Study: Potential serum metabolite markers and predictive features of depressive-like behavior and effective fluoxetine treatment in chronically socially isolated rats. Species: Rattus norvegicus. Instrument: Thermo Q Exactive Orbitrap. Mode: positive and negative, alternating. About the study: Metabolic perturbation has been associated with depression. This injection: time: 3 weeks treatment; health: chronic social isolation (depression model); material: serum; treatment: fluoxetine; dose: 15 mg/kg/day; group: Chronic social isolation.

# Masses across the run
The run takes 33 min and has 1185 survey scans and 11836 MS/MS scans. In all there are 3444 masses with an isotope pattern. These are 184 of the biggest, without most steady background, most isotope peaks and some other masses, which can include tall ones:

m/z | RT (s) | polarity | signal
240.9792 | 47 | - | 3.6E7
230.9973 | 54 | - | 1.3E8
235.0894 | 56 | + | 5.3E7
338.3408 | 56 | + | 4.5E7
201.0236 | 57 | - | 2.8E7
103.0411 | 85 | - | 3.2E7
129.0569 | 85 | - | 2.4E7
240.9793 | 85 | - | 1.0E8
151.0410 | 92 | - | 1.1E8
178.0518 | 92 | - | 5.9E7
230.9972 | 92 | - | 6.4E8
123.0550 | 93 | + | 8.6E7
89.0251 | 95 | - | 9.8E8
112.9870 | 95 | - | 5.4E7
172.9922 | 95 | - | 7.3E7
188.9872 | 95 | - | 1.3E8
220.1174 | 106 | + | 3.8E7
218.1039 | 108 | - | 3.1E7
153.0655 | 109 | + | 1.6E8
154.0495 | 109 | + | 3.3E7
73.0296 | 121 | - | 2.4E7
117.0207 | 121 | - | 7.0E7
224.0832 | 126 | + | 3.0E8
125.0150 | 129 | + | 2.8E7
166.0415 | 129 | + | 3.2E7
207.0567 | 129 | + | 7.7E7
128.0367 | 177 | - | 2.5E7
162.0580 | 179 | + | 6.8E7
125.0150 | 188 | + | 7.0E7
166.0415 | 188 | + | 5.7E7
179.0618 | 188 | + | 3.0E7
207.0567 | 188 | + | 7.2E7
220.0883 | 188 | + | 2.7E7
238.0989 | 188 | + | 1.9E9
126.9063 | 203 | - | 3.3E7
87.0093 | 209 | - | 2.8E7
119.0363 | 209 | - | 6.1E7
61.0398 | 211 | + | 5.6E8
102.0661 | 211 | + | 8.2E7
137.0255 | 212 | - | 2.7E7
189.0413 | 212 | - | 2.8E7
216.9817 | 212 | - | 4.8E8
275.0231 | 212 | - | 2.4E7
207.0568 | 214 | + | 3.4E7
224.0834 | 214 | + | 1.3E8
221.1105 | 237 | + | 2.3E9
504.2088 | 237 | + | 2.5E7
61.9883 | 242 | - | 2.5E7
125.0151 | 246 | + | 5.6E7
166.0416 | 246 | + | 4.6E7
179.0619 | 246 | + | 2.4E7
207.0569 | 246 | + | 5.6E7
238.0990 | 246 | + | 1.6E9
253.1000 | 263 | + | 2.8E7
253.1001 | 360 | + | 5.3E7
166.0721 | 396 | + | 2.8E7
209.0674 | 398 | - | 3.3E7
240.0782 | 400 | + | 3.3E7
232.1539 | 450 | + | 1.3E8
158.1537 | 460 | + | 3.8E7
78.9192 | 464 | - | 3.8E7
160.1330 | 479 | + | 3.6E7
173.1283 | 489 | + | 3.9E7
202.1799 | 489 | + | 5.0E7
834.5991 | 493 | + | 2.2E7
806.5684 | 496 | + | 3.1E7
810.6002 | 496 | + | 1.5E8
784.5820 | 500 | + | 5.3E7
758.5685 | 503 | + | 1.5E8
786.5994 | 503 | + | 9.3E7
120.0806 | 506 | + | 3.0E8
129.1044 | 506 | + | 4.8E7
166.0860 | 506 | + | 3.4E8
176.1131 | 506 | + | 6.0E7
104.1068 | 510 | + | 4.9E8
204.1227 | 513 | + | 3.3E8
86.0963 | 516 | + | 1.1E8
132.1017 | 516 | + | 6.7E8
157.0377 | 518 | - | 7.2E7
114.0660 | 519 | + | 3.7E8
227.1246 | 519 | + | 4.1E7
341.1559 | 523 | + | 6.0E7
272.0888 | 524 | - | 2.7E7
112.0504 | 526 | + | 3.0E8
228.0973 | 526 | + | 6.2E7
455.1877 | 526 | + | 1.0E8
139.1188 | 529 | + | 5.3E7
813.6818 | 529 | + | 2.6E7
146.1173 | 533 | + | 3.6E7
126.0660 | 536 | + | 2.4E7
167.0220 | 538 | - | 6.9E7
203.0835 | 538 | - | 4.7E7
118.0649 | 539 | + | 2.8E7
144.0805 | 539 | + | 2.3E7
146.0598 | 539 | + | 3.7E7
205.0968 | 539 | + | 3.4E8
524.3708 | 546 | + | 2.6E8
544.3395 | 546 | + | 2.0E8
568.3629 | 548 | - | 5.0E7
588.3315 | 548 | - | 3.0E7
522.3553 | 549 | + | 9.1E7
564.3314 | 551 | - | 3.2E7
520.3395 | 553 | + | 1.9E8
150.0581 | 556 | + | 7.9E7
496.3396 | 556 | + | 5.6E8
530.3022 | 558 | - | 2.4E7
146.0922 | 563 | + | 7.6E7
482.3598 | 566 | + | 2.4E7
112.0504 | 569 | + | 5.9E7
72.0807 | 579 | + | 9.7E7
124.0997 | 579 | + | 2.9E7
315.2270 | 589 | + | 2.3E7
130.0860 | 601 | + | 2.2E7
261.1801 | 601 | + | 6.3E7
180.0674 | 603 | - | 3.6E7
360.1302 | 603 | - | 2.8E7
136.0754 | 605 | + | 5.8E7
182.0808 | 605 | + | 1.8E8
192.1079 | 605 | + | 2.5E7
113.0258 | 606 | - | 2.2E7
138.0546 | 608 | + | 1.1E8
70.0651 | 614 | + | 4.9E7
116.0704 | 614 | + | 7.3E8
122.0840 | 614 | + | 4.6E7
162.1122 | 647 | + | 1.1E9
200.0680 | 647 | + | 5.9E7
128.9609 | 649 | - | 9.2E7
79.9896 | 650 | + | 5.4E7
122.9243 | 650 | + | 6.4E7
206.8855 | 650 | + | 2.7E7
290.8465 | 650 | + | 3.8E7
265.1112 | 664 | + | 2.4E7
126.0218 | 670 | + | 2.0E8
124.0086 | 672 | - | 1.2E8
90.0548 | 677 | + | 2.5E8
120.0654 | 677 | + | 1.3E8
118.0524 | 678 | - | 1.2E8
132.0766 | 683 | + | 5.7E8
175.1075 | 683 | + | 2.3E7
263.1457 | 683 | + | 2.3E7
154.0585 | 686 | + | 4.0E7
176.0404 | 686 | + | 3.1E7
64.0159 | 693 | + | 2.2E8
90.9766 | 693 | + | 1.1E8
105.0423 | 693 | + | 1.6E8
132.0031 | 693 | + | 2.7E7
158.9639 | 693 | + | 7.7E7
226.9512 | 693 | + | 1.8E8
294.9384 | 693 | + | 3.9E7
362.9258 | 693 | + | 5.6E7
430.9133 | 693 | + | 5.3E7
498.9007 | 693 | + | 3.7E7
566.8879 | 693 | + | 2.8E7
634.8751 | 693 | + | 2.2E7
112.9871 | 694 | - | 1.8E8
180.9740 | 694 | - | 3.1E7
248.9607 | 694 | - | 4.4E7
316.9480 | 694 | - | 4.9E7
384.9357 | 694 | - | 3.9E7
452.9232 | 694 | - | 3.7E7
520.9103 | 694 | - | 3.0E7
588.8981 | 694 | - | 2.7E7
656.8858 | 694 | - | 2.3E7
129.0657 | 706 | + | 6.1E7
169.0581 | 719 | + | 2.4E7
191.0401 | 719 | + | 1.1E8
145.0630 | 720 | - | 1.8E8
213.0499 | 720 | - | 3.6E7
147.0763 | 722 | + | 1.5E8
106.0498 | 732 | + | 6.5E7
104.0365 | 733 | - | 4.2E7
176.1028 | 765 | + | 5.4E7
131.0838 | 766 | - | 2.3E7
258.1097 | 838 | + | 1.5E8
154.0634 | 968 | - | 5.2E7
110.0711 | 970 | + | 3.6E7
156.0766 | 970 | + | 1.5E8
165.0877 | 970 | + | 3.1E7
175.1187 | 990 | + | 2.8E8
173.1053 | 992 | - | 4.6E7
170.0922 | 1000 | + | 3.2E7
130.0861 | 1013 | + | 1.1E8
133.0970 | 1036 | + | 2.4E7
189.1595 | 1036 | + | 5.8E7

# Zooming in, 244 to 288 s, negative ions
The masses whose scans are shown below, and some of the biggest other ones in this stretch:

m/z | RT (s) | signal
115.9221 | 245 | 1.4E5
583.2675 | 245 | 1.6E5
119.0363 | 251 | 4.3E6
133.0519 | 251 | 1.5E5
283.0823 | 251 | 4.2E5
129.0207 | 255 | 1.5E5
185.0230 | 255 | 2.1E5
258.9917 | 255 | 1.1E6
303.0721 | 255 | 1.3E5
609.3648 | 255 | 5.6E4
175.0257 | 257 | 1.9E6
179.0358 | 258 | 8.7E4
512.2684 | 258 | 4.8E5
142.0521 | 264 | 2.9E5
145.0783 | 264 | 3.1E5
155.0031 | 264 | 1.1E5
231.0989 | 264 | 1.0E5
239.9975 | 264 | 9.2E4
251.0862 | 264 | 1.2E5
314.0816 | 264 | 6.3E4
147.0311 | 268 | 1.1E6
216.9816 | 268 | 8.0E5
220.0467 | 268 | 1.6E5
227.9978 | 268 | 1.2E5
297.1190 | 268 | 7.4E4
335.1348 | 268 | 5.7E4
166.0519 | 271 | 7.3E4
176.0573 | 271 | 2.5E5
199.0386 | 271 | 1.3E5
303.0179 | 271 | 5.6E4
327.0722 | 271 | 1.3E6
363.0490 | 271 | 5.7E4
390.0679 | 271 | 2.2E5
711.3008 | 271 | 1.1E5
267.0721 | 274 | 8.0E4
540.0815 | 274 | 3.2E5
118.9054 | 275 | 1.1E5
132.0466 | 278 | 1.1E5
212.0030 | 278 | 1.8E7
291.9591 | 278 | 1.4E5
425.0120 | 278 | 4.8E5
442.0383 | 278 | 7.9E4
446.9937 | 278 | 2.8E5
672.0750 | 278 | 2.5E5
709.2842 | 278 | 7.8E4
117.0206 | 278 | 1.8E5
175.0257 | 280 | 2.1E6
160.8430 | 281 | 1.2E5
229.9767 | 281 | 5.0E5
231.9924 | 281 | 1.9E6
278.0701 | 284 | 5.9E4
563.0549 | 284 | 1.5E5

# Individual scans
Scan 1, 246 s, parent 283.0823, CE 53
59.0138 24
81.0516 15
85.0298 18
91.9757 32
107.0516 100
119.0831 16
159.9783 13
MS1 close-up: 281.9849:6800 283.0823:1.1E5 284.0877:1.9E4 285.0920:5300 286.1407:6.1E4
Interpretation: Composition C13H15O7-; not identified further. Estimated probability 0.95.
Candidates for C13H16O7 [M-H]-, with the chance of each: P-cresol glucuronide, Cc1ccc(OC2OC(C(=O)O)C(O)C(O)C2O)cc1: 0.12; not listed: 0.88
Peak formulas, by exact mass: 59.0138: C2H3O2-; 85.0298: C4H5O2-; 107.0516: C7H7O-

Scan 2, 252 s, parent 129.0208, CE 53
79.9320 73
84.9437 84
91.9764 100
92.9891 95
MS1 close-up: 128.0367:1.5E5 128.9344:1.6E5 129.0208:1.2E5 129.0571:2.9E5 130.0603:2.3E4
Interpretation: Reads as inorganic or metal-containing ion. Estimated probability 0.65. The spectrum may be mixed.

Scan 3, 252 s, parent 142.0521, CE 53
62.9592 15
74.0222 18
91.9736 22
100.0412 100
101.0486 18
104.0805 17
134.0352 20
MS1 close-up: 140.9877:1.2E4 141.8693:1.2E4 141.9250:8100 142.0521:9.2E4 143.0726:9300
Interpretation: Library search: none. No formula scored well. Losses from the precursor: C2H2O to 100.0412.

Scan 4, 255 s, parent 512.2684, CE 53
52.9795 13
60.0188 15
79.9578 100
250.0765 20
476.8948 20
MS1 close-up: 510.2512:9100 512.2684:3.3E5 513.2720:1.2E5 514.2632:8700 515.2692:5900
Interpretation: Tentative composition C26H42NO7S-. Estimated probability 0.83.
Peak formulas, by exact mass: 250.0765: C9H16NO5S-

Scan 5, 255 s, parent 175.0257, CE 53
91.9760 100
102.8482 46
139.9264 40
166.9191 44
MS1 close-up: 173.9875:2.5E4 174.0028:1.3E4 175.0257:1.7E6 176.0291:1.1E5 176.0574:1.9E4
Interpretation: Reads as inorganic or metal-containing ion. Estimated probability 0.65.

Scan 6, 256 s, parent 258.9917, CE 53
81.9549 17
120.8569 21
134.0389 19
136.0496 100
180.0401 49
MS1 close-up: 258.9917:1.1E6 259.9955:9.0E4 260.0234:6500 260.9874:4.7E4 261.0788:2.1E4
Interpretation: Composition C9H7O7S-; not identified further. This scan alone may not settle the call. Much of the strong signal is not assigned to this ion.

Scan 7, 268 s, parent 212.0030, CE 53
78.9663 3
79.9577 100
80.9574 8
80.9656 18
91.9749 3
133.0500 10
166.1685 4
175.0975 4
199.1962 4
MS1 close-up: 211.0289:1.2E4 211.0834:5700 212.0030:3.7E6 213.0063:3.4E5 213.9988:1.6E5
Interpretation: Reads as inorganic or metal-containing ion. Estimated probability 0.80.

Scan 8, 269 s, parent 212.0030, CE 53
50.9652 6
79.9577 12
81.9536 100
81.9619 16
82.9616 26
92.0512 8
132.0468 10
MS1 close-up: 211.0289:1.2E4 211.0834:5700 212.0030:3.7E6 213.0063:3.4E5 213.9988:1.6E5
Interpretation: Reads as inorganic or metal-containing ion. Estimated probability 0.80.

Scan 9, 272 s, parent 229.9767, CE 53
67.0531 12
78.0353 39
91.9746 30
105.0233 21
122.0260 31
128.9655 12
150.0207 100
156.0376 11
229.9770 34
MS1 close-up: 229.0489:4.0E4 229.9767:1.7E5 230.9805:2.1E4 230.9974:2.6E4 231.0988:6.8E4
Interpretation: Tentative composition C7H4NO6S-. Estimated probability 0.79.
Candidates for C7H5NO6S [M-H]-, with the chance of each: O=S(=O)(O)Oc1ccc2oc(O)nc2c1 (in silico): 0.07; O=c1[nH]c2ccc(OS(=O)(=O)O)cc2o1 (in silico): 0.05; not listed: 0.88
Peak formulas, by exact mass: 78.0353: C5H4N-; 122.0260: C6H4NO2-; 128.9655: C4HO3S-; 150.0207: C7H4NO3- loss of SO3; 229.9770: C7H4NO6S- (precursor)

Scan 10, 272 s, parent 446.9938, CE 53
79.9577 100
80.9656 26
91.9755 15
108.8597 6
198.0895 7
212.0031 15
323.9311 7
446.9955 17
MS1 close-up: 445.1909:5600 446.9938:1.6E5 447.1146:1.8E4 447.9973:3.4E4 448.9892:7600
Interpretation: Reads as inorganic or metal-containing ion. Estimated probability 0.80.

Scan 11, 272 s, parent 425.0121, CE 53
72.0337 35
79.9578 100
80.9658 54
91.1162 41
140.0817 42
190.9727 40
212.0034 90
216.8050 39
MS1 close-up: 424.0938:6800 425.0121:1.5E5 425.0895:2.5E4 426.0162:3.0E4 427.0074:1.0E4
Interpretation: Reads as inorganic or metal-containing ion. This scan alone may not settle the call. Estimated probability 0.78.

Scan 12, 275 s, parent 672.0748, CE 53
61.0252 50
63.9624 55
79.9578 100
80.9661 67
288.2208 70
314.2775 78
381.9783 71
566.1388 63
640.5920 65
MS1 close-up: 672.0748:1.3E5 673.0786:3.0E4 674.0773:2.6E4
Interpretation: Reads as inorganic or metal-containing ion. This scan alone may not settle the call. Estimated probability 0.78.

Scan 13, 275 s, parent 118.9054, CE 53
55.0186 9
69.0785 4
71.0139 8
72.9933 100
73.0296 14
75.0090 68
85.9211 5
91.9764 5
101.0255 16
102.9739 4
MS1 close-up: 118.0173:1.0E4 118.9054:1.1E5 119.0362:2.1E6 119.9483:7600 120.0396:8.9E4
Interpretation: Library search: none. No formula scored well. The spectrum may be mixed.

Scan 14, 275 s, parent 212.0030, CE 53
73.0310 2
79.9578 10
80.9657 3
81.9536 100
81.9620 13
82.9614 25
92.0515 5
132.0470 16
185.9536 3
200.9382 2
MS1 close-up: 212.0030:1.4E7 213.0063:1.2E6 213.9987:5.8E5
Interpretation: Reads as inorganic or metal-containing ion. Estimated probability 0.80.

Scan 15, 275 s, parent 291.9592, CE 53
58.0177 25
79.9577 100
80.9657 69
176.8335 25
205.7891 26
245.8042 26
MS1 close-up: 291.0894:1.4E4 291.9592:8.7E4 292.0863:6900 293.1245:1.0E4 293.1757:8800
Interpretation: Reads as inorganic or metal-containing ion. Estimated probability 0.65.

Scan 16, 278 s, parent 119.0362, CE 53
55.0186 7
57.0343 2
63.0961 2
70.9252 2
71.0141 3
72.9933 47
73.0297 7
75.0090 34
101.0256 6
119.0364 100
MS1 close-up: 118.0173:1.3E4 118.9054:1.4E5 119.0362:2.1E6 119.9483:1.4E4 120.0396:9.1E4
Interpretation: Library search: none. No formula scored well. Losses from the precursor: H2O to 101.0256.

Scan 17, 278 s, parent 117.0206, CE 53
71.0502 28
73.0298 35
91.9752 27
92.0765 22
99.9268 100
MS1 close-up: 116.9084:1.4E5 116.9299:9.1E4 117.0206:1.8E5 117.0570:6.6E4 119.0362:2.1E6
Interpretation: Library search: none. No formula scored well. The spectrum may be mixed.

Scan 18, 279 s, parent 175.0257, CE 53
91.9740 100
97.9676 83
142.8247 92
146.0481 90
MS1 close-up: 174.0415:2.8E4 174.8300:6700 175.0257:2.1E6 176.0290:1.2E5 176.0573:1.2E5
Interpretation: Reads as inorganic or metal-containing ion. Estimated probability 0.65.

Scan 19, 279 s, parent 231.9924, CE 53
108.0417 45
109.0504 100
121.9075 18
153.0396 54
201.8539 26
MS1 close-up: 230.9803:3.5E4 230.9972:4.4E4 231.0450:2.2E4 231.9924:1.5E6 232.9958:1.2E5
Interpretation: Composition C7H6NO6S-; not identified further. This scan alone may not settle the call. Much of the strong signal is not assigned to this ion.

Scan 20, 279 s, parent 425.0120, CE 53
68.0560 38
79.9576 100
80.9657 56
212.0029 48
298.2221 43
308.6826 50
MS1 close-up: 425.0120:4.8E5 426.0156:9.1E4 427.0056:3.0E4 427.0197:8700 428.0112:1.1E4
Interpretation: Tentative composition C16H13N2O8S2-. Estimated probability 0.81.
Peak formulas, by exact mass: 80.9657: HO3S-; 212.0029: C8H6NO4S-

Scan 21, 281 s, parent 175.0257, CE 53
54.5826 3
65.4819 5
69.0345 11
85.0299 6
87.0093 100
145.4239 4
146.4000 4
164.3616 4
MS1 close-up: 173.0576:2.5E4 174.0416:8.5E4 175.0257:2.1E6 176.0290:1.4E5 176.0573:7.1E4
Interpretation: Composition C6H7O6-; not identified further. Estimated probability 0.90.
Peak formulas, by exact mass: 69.0345: C4H5O-; 85.0299: C4H5O2- loss of C2H2O4; 87.0093: C3H3O3- loss of C3H4O3

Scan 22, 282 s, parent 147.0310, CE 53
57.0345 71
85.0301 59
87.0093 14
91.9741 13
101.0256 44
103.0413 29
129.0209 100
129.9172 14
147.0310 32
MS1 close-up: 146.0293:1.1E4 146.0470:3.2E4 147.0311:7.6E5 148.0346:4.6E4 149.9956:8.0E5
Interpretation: Composition C5H7O5-; not identified further. Estimated probability 0.92.
Peak formulas, by exact mass: 57.0345: C3H5O- loss of C2H2O4; 85.0301: C4H5O2- loss of CH2O3; 87.0093: C3H3O3- loss of C2H4O2; 101.0256: C4H5O3- loss of CH2O2; 103.0413: C4H7O3- loss of CO2; 147.0310: C5H7O5- (precursor)

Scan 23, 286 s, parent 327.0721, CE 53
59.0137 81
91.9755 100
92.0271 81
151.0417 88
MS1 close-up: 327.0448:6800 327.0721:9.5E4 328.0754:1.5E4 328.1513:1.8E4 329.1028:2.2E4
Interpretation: Likely formula C14H16O9 ([M-H]-, ion C14H15O9-). Estimated probability 0.71.
Candidates for C14H16O9 [M-H]-, with the chance of each: COC(=O)c1ccc(OC2OC(C(=O)O)C(O)C(O)C2O)cc1 (in silico): 0.08; COC(=O)c1cccc(OC2OC(C(=O)O)C(O)C(O)C2O)c1 (in silico): 0.03; not listed: 0.89
Peak formulas, by exact mass: 59.0137: C2H3O2-; 92.0271: C6H4O-•

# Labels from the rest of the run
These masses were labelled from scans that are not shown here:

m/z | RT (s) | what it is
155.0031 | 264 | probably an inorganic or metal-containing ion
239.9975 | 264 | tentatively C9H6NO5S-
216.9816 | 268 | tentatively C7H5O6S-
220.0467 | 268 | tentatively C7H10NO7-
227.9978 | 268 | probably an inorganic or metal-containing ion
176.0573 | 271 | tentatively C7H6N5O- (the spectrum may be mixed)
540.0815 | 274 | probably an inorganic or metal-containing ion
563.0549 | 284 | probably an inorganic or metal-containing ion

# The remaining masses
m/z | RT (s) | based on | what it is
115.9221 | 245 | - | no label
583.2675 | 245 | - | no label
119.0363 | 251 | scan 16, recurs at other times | no label (perhaps background, or a peak's tail)
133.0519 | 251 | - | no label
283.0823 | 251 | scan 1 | C13H15O7-
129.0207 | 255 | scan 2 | probably an inorganic or metal-containing ion
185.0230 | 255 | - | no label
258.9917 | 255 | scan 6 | probably C9H7O7S- (the spectrum may be mixed)
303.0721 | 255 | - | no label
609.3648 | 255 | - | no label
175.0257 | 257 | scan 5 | probably an inorganic or metal-containing ion
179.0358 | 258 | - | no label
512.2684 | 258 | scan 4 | tentatively C26H42NO7S-
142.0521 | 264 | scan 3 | no label
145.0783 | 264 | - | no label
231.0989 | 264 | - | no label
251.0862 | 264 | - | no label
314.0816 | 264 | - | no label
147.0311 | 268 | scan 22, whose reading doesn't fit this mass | no label
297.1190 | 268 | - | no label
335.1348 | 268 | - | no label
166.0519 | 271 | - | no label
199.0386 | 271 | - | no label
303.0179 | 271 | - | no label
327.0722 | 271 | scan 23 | probably C14H16O9 [M-H]-
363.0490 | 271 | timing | probably [M+Cl]- of the molecule that gives 327.0722 (C14H16O9)
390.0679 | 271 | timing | probably [M+NO3]- of the molecule that gives 327.0722 (C14H16O9)
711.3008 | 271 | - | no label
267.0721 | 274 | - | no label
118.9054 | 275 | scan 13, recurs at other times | no label (perhaps background, or a peak's tail)
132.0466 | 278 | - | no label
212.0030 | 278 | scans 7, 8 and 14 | probably an inorganic or metal-containing ion
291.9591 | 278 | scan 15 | probably an inorganic or metal-containing ion
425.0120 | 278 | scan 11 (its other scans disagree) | probably an inorganic or metal-containing ion
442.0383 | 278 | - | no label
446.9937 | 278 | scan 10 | probably an inorganic or metal-containing ion
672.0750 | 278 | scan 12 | probably an inorganic or metal-containing ion
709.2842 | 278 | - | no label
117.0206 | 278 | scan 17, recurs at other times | no label (perhaps background, or a peak's tail)
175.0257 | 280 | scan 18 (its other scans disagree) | probably an inorganic or metal-containing ion
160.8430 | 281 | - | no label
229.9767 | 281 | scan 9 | tentatively C7H4NO6S-
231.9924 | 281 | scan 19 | probably C7H6NO6S- (the spectrum may be mixed)
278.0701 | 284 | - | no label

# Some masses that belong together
- At 271 s, 3 masses probably come from one molecule, C14H16O9: 327.0722 [M-H]-, 363.0490 [M+Cl]- and 390.0679 [M+NO3]-.